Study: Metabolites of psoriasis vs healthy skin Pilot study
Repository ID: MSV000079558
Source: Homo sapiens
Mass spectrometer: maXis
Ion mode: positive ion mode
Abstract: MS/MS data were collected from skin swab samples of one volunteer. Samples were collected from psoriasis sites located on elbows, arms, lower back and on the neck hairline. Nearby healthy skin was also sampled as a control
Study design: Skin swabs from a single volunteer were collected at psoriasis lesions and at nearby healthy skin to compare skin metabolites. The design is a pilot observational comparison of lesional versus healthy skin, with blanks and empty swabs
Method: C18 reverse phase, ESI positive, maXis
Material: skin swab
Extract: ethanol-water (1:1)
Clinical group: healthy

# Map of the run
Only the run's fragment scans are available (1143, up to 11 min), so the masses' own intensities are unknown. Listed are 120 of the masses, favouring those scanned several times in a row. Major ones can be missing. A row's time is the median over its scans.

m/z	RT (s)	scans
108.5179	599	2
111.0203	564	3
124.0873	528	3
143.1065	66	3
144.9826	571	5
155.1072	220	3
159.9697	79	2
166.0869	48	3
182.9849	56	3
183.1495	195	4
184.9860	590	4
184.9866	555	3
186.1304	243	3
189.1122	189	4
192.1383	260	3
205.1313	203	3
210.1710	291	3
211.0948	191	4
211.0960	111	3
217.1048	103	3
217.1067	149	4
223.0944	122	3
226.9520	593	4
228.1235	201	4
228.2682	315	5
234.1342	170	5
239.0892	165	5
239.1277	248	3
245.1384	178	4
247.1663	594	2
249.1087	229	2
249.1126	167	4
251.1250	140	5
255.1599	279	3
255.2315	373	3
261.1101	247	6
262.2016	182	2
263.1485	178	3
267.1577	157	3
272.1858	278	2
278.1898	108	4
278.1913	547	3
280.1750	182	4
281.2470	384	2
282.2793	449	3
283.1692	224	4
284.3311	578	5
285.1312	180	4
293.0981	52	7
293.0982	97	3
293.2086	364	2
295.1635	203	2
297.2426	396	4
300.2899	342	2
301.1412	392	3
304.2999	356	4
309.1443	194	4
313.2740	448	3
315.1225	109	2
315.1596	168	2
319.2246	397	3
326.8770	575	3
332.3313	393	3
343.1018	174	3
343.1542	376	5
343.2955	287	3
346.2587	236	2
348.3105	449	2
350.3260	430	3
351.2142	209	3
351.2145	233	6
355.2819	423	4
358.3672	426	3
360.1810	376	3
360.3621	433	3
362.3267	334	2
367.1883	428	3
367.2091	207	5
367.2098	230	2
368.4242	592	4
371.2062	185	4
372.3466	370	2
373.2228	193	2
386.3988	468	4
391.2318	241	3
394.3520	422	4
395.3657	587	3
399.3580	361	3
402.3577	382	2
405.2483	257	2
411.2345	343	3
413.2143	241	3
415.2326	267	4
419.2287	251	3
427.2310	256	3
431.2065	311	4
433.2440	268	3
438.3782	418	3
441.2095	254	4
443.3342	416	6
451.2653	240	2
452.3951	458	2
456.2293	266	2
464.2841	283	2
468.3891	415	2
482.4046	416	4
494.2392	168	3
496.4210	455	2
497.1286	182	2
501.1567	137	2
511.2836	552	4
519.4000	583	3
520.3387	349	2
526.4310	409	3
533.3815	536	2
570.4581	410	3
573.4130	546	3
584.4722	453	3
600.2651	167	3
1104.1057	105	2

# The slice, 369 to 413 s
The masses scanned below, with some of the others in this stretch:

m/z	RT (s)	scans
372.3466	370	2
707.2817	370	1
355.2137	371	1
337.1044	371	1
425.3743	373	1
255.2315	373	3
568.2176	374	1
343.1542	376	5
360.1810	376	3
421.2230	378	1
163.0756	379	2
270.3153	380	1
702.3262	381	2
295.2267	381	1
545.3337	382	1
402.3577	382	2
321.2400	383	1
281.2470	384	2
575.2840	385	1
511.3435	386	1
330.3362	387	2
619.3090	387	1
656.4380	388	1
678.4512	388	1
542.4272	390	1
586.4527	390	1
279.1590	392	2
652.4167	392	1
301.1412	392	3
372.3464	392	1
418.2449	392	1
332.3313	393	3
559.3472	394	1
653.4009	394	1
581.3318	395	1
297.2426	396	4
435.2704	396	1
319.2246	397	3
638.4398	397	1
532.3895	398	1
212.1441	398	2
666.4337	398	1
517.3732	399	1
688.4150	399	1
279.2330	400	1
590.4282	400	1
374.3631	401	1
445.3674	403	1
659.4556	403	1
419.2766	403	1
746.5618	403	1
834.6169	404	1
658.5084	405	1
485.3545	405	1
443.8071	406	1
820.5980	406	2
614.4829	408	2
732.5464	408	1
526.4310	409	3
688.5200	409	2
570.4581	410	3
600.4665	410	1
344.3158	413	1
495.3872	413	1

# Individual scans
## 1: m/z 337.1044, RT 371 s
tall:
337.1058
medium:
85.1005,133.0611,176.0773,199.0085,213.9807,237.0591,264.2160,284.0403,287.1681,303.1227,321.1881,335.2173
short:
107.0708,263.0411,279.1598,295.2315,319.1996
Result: Low-mass fragments fit 107.0708 C4H11O3+, 85.1005 C6H13+.

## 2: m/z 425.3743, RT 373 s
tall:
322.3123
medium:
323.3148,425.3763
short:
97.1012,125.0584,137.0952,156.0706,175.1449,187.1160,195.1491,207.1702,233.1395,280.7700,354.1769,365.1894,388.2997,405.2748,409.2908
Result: Ion formula probably C25H49N2O3+.

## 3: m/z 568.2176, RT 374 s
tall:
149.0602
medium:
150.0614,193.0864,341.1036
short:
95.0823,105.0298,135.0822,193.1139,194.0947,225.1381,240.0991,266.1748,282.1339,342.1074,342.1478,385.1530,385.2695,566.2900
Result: Ion formula C30H34NO10+; adduct and structure open. A better scan would help confirm this.
Fragment ions: 149.0602 = C9H9O2+; 193.0864 = C11H13O3+; 266.1748 = C15H24NO3+; 282.1339 = C14H20NO5+; 341.1036 = C22H15NO3+•; 342.1478 = C23H20NO2+

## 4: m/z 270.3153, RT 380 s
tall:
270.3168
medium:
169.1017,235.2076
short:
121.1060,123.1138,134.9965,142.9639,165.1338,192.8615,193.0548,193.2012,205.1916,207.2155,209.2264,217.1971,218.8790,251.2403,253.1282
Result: Ion formula probably C18H40N+. A better scan would help confirm this.

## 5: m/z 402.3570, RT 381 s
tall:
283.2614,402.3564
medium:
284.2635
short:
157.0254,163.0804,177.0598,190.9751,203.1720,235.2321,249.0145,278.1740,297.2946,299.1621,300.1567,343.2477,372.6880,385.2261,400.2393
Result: Ion formula probably C23H48NO4+. A better scan would help confirm this. Much of the strong signal is not assigned to this ion.

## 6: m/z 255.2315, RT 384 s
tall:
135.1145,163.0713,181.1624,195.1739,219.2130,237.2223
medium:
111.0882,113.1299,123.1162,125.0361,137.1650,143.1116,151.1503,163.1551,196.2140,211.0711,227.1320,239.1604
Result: Ion formula probably C16H31O2+. Much of the strong signal is not assigned to this ion.

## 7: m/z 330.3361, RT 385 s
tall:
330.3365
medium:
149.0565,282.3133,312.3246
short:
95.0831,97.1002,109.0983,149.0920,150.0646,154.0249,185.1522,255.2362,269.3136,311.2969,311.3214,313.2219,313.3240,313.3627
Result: Ion formula C20H44NO2+; adduct and structure open. A better scan would help confirm this.

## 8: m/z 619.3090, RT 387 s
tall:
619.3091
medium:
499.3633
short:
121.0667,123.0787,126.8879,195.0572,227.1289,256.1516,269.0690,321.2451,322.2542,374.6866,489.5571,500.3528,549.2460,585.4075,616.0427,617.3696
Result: Not annotated.

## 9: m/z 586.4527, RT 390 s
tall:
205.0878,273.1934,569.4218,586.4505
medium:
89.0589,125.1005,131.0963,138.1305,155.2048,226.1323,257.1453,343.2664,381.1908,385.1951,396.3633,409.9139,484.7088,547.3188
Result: Ion formula probably C29H64NO10+. A better scan would help confirm this. Much of the strong signal is not assigned to this ion.

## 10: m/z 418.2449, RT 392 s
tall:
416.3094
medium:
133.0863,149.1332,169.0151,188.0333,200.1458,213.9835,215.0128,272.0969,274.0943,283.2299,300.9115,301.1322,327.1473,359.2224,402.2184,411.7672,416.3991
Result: Low-mass fragments fit 133.0863 C6H13O3+.

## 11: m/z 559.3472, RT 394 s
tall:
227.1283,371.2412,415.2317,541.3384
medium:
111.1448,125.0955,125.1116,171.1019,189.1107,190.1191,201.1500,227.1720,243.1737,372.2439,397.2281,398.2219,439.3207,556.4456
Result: Low-mass fragments fit 171.1019 C9H15O3+.

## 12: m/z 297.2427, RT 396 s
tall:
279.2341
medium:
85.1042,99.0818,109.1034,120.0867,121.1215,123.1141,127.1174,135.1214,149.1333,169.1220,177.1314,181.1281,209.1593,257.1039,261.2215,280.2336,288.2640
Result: Ion formula C18H33O3+; adduct and structure open. Much of the strong signal is not assigned to this ion.

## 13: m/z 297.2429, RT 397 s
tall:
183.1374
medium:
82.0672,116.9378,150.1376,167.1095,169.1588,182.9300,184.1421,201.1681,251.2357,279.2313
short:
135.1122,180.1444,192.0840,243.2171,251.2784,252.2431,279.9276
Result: Ion C18H33O3+, likely [M+H]+ of C18H32O3; structure open. Much of the strong signal is not assigned to this ion.

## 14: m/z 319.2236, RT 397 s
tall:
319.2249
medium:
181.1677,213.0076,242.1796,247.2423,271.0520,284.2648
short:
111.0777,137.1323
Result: Comes out with scan 13, and together they fit one molecule, C18H32O3, as [M+H]+ there and [M+Na]+ here. So this ion is probably C18H32NaO3+.

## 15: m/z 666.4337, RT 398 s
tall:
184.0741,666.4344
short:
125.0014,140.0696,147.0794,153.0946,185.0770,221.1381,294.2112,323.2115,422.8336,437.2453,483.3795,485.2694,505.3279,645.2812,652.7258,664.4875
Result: A weak lead: PC 25:1;O2, C33H64NO10P, [M+H]+.
Fragment ions: 140.0696 = C7H10NO2+; 184.0741 = C5H15NO4P+; 666.4344 = C33H65NO10P+ (precursor)

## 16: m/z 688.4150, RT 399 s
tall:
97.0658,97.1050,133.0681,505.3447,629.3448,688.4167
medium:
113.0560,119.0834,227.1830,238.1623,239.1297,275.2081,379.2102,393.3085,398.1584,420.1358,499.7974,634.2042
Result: Appears at about the same time as scan 15, and the two masses fit one molecule, C33H64NO10P, as [M+H]+ there and [M+Na]+ here. The ion is then C33H64NNaO10P+.

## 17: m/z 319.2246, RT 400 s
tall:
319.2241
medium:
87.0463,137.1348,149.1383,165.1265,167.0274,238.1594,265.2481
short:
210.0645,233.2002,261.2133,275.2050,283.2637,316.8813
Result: Elutes with scan 13, and the two masses fit one molecule, C18H32O3, as [M+H]+ there and [M+Na]+ here. So this ion is probably C18H32NaO3+.

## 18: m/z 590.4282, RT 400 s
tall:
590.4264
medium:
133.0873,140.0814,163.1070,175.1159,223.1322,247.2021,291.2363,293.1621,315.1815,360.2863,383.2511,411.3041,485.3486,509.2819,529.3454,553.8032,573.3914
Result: Ion formula probably C31H60NO9+. A better scan would help confirm this.

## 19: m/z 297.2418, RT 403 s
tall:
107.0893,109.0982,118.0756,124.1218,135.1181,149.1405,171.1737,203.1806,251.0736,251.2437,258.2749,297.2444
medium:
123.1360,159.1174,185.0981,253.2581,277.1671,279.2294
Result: No annotation.

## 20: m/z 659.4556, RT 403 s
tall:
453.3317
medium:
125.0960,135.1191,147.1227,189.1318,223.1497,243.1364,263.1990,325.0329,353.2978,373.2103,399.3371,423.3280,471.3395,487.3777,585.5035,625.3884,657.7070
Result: Low-mass fragments fit 125.0960 C8H13O+.

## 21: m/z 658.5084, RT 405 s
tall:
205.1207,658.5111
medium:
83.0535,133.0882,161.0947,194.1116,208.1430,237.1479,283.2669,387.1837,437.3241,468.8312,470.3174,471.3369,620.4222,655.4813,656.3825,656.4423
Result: Ion formula probably C33H72NO11+. A better scan would help confirm this. Much of the strong signal is not assigned to this ion.

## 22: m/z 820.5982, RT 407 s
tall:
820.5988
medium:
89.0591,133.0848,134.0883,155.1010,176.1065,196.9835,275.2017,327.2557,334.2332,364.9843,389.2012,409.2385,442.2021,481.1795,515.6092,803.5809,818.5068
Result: Ion formula probably C40H86NO15+. The call may need more than this one scan.

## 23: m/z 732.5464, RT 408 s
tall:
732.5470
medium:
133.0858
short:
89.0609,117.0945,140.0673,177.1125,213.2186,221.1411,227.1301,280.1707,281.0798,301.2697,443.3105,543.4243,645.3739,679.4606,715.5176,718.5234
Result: Ion formula probably C36H78NO13+.

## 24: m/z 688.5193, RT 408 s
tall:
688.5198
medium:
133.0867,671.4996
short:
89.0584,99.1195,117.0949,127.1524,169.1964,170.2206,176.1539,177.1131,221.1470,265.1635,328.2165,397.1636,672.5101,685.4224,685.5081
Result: Ion formula C34H74NO12+; adduct and structure open. A better scan would help confirm this.

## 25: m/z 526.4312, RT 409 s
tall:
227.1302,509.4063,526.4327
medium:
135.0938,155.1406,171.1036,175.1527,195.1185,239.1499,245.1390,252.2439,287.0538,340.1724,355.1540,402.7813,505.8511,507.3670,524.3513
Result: No confident match or formula.

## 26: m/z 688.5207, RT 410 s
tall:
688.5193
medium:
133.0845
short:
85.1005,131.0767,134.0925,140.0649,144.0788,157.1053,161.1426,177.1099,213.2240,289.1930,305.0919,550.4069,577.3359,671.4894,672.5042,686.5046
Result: Ion formula C34H74NO12+; adduct and structure open. A better scan would help confirm this.

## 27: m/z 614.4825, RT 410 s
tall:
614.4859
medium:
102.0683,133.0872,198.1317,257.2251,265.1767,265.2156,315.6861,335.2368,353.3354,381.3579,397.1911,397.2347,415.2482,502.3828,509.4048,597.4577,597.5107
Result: Ion formula probably C31H68NO10+. A better scan would help confirm this.

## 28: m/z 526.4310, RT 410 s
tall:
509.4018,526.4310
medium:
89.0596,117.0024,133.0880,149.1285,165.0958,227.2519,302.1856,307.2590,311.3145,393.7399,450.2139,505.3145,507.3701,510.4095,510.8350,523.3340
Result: Ion formula probably C27H60NO8+. The call may need more than this one scan.

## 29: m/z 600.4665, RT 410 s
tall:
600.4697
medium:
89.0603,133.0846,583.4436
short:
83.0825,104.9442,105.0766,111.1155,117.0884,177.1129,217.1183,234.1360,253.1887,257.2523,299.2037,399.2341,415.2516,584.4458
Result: Ion formula C30H66NO10+; adduct and structure open. A better scan would help confirm this.

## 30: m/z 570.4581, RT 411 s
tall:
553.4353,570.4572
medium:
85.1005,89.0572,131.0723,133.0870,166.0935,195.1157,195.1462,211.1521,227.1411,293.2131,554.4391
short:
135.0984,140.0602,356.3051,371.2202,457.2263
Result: Ion formula probably C29H64NO9+. The call may need more than this one scan.

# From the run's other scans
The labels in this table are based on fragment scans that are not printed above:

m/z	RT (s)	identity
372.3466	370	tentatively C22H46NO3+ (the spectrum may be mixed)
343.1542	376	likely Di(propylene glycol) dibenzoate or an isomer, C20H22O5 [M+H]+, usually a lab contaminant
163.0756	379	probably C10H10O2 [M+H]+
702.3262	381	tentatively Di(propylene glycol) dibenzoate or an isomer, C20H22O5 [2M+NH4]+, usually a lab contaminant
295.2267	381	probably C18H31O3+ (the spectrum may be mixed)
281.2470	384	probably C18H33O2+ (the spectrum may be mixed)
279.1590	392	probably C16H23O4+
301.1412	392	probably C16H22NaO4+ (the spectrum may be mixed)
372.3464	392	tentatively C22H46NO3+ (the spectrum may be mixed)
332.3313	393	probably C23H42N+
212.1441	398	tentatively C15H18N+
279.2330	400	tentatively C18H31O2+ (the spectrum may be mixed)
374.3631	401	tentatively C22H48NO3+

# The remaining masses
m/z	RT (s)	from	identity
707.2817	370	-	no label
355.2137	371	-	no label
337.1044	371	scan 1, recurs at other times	no label (perhaps background, or a peak's tail)
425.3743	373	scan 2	tentatively C25H49N2O3+
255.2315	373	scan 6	tentatively C16H31O2+ (the spectrum may be mixed)
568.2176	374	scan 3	probably C30H34NO10+
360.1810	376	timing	probably [M+NH4]+ of the molecule that gives 343.1542 (likely Di(propylene glycol) dibenzoate or an isomer), usually a lab contaminant
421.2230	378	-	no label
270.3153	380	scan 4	tentatively C18H40N+
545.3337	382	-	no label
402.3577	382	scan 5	tentatively C23H48NO4+ (the spectrum may be mixed)
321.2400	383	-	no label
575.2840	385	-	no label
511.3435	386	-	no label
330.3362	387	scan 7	probably C20H44NO2+
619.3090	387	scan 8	no label
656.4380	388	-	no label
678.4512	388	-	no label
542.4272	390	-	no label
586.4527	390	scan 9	tentatively C29H64NO10+ (the spectrum may be mixed)
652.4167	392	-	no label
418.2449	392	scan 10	no label
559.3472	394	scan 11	no label
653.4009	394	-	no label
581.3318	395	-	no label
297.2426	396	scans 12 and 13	probably C18H32O3 [M+H]+ (the spectrum may be mixed)
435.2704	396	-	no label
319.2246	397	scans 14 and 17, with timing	probably [M+Na]+ of the molecule that gives 297.2426 (C18H32O3)
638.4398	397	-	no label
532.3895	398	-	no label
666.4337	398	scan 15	tentatively PC 25:1;O2, C33H64NO10P [M+H]+
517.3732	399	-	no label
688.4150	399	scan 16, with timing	probably [M+Na]+ of the molecule that gives 666.4337 (tentatively PC 25:1;O2)
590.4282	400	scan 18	tentatively C31H60NO9+
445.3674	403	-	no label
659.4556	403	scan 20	no label
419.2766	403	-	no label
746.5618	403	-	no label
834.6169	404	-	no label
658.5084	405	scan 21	tentatively C33H72NO11+ (the spectrum may be mixed), in a PEG-type series, so probably a contaminant
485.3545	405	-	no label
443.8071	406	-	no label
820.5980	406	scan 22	tentatively C40H86NO15+
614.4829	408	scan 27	tentatively C31H68NO10+, in a PEG-type series, so probably a contaminant
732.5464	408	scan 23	tentatively C36H78NO13+
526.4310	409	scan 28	tentatively C27H60NO8+, in a PEG-type series, so probably a contaminant
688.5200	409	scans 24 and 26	probably C34H74NO12+
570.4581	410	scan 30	tentatively C29H64NO9+, in a PEG-type series, so probably a contaminant
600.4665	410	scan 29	probably C30H66NO10+
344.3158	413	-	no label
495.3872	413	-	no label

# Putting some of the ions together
- At 376 s, 2 masses probably come from one molecule, likely Di(propylene glycol) dibenzoate or an isomer (C20H22O5), usually a lab contaminant: 343.1542 [M+H]+ and 360.1810 [M+NH4]+.
- At 396 s, 2 masses probably come from one molecule, C18H32O3: 297.2426 [M+H]+ and 319.2246 [M+Na]+.
- At 398 s, 2 masses probably come from one molecule, tentatively PC 25:1;O2 (C33H64NO10P): 666.4337 [M+H]+ and 688.4150 [M+Na]+.